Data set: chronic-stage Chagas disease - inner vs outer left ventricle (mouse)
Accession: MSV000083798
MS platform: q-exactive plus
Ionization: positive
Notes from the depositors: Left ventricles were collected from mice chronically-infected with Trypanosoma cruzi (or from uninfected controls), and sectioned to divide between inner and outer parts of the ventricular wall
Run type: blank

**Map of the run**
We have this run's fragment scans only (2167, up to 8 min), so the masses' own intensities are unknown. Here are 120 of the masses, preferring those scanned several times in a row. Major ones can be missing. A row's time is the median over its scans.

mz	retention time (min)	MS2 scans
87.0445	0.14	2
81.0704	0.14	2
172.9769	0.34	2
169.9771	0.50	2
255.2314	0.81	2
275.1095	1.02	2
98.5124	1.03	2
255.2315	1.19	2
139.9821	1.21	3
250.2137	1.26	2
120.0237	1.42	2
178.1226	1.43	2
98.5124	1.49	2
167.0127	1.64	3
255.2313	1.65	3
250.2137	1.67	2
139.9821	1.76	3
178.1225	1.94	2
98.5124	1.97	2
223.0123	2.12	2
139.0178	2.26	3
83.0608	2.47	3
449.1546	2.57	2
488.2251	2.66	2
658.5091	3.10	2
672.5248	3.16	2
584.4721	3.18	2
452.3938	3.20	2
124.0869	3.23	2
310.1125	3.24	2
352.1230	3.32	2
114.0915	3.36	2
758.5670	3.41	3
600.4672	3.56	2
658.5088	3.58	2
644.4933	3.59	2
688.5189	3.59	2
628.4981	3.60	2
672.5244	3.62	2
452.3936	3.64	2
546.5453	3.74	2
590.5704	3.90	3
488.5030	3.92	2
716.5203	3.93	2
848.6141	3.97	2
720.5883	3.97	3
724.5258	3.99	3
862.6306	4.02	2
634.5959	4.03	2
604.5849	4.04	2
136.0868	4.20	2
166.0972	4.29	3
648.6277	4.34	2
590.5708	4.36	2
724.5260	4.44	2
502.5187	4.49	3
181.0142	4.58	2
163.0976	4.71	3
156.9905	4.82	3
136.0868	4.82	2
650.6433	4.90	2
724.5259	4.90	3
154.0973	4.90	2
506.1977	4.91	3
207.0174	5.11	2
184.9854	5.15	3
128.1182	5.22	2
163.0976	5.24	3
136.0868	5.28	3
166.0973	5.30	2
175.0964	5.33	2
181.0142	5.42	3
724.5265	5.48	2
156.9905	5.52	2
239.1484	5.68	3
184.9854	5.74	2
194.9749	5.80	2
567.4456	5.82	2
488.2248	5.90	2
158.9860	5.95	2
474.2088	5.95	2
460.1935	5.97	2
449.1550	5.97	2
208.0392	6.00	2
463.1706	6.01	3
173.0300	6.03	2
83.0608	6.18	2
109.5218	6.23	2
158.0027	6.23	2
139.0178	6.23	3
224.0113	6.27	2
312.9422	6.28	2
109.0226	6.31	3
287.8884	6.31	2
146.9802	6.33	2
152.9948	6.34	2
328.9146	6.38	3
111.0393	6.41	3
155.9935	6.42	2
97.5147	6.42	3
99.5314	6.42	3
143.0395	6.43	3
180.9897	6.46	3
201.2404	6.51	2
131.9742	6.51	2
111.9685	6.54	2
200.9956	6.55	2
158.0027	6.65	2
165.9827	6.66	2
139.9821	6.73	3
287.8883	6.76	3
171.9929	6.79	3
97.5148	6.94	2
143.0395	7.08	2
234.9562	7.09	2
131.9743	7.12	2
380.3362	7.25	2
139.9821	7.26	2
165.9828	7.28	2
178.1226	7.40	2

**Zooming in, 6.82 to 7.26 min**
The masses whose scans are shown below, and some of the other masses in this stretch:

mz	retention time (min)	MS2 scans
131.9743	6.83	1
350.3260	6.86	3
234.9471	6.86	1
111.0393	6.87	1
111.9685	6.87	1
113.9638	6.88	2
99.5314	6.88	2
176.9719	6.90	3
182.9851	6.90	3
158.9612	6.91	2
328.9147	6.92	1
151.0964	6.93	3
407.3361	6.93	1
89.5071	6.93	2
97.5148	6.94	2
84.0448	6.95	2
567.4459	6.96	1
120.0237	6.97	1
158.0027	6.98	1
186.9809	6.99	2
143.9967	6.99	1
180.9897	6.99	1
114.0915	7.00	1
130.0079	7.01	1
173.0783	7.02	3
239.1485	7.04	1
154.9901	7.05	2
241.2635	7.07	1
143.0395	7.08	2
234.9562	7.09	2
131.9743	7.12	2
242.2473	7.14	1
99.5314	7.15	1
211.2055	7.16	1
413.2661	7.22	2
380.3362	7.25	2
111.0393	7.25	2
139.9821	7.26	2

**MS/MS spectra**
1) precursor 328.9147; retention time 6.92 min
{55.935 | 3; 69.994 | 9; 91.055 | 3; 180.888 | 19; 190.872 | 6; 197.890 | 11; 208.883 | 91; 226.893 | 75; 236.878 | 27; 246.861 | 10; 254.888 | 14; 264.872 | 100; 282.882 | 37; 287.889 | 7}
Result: Likely inorganic or metal-containing ion.

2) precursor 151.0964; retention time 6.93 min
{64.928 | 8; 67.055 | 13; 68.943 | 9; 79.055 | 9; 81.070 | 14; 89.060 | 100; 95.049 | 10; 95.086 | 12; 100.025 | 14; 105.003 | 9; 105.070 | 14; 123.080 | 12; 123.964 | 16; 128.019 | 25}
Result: Tentatively Triethylene glycol, OCCOCCOCCO (C6H14O4, [M+H]+). Class: Organooxygen compounds.
Peak formulas, by exact mass: 67.055 C5H7+; 79.055 C6H7+; 89.060 C4H9O2+ (C2H6O2 lost)
Ranked candidates for C6H14O4 [M+H]+: Triethylene glycol, OCCOCCOCCO 0.58; not listed 0.42

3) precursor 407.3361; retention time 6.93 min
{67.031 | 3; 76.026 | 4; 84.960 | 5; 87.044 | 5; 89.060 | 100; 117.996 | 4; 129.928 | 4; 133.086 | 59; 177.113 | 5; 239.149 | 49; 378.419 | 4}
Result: [M+H]+ of C22H46O6; probably Laureth-5, CCCCCCCCCCCCOCCOCCOCCOCCOCCO or a near isomer. Class: Organooxygen compounds.
Peak formulas, by exact mass: 87.044 C4H7O2+; 239.149 C10H23O6+
Ranked candidates for C22H46O6 [M+H]+: Laureth-5, CCCCCCCCCCCCOCCOCCOCCOCCOCCO 0.35; CCCCCCCCC(C)CCOCCOCCOCCOCCOCCO 0.04; CCCCCCC(C)CCCCOCCOCCOCCOCCOCCO 0.03; not listed 0.58

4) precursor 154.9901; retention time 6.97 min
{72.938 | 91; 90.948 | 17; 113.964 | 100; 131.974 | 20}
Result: Likely inorganic or metal-containing ion.

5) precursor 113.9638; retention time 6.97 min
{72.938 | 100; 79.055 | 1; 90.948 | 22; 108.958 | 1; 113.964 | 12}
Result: Likely inorganic or metal-containing ion.

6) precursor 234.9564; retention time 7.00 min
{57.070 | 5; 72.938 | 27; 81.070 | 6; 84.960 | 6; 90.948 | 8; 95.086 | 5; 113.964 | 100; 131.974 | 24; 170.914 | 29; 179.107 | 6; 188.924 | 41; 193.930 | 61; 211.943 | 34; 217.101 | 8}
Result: Likely inorganic or metal-containing ion.

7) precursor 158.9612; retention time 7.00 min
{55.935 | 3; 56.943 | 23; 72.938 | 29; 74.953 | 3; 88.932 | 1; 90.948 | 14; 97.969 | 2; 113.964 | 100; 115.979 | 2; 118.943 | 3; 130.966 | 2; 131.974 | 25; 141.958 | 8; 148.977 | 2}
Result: Likely inorganic or metal-containing ion.

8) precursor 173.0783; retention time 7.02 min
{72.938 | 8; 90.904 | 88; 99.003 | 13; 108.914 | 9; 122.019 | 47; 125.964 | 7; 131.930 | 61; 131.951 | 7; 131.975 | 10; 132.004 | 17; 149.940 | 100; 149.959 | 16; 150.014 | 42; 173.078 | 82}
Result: The ion is C6H14NaO4+. This ion alone may not settle the call. Much of the strong signal is not assigned to this ion.

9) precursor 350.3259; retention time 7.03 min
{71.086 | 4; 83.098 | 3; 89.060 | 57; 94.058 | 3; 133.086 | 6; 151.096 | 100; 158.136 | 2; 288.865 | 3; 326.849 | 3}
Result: Tentatively 2-[2-(2-tridecoxyethoxy)ethoxy]ethanol, CCCCCCCCCCCCCOCCOCCOCCO or a related isomer (C19H40O4, [M+NH4]+). Class: Organooxygen compounds.
Peak formulas, by exact mass: 71.086 C5H11+; 151.096 C6H15O4+
Ranked candidates for C19H40O4 [M+NH4]+: 2-[2-(2-tridecoxyethoxy)ethoxy]ethanol, CCCCCCCCCCCCCOCCOCCOCCO 0.47; 2-[2-(2-tridecan-2-yloxyethoxy)ethoxy]ethanol, CCCCCCCCCCCC(C)OCCOCCOCCO 0.09; not listed 0.44

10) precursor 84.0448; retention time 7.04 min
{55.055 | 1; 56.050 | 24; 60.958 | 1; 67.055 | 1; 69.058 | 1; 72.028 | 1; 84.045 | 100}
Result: Precursor loses CO to 56.050. By mass alone: 56.050 C3H6N+.

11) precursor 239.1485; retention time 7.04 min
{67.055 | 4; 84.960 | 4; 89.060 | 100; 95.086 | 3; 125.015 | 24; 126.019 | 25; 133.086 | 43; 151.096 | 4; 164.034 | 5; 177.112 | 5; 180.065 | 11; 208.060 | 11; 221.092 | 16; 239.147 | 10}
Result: Tentatively pentaethylene glycol, OCCOCCOCCOCCOCCO (C10H22O6, [M+H]+).
Peak formulas, by exact mass: 89.060 C4H9O2+; 133.086 C6H13O3+; 177.112 C8H17O4+ (C2H6O2 lost); 239.147 precursor
Ranked candidates for C10H22O6 [M+H]+: pentaethylene glycol, OCCOCCOCCOCCOCCO 0.53; not listed 0.47

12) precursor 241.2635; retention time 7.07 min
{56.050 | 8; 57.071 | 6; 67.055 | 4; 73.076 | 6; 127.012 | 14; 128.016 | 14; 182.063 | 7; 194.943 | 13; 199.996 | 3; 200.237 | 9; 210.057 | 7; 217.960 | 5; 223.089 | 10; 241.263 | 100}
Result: By mass alone: 73.076 C3H9N2+, 57.071 C4H9+, 56.050 C3H6N+.

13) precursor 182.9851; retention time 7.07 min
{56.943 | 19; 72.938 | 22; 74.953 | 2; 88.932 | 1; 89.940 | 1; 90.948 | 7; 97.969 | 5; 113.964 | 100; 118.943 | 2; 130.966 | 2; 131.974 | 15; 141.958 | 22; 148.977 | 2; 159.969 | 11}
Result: Likely inorganic or metal-containing ion.

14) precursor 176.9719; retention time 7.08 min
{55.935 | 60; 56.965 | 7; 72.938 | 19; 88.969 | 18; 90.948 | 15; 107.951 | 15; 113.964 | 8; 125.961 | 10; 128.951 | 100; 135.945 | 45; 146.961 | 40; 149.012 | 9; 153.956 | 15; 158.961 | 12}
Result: Likely inorganic or metal-containing ion.

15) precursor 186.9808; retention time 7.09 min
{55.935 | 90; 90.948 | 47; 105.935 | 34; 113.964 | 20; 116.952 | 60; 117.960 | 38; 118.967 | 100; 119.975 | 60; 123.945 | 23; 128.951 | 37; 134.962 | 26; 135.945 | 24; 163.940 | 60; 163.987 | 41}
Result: Likely inorganic or metal-containing ion.

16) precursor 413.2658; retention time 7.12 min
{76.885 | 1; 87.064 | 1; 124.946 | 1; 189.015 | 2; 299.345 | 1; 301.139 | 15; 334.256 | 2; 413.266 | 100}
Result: Tentatively Dioctyl Phthalate, CCCCCCCCOC(=O)c1ccccc1C(=O)OCCCCCCCC or a related isomer (C24H38O4, [M+Na]+).

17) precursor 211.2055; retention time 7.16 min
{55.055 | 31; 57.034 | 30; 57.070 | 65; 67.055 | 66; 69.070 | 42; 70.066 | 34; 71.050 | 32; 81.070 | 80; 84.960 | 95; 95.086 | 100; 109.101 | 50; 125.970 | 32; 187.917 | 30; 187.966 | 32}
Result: By mass alone: 109.101 C8H13+, 95.086 C7H11+, 81.070 C6H9+, 71.050 C4H7O+, 69.070 C5H9+, 67.055 C5H7+, 57.070 C4H9+, 57.034 C3H5O+, 55.055 C4H7+.

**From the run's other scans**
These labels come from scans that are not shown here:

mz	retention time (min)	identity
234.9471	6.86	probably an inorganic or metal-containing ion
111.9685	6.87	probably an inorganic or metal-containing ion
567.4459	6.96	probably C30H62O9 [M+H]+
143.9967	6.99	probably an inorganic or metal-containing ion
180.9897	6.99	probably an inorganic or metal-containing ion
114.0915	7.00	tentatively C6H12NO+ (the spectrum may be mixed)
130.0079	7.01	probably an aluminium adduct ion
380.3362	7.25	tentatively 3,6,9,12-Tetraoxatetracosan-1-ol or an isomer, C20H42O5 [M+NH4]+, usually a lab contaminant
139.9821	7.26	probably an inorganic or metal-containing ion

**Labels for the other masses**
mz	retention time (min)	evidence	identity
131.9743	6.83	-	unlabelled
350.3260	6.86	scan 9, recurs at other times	tentatively 2-[2-(2-tridecoxyethoxy)ethoxy]ethanol or an isomer, C19H40O4 [M+NH4]+, usually a lab contaminant (perhaps background, or a peak's tail)
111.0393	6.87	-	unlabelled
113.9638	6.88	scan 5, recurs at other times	probably an inorganic or metal-containing ion (perhaps background, or a peak's tail)
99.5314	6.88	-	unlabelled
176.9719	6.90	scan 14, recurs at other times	probably an inorganic or metal-containing ion (perhaps background, or a peak's tail)
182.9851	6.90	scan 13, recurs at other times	probably an inorganic or metal-containing ion (perhaps background, or a peak's tail)
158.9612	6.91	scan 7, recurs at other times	probably an inorganic or metal-containing ion (perhaps background, or a peak's tail)
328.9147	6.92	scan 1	probably an inorganic or metal-containing ion
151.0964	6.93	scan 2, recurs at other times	tentatively Triethylene glycol, C6H14O4 [M+H]+, usually a lab contaminant (perhaps background, or a peak's tail)
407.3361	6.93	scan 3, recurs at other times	likely Laureth-5 or an isomer, C22H46O6 [M+H]+, usually a lab contaminant (perhaps background, or a peak's tail)
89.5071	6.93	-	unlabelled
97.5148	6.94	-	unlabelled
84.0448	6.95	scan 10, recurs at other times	unlabelled (perhaps background, or a peak's tail)
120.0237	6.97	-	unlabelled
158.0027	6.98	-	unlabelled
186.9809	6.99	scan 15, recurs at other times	probably an inorganic or metal-containing ion (perhaps background, or a peak's tail)
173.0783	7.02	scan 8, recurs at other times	probably C6H14NaO4+ (the spectrum may be mixed) (perhaps background, or a peak's tail)
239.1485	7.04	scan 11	tentatively pentaethylene glycol, C10H22O6 [M+H]+, usually a lab contaminant
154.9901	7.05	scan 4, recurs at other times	probably an inorganic or metal-containing ion (perhaps background, or a peak's tail)
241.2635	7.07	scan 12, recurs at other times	unlabelled (perhaps background, or a peak's tail)
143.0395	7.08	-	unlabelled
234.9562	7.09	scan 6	probably an inorganic or metal-containing ion
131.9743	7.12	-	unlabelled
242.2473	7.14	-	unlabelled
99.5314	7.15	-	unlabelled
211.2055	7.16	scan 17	unlabelled
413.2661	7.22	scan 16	tentatively Dioctyl Phthalate or an isomer, C24H38O4 [M+Na]+, usually a lab contaminant
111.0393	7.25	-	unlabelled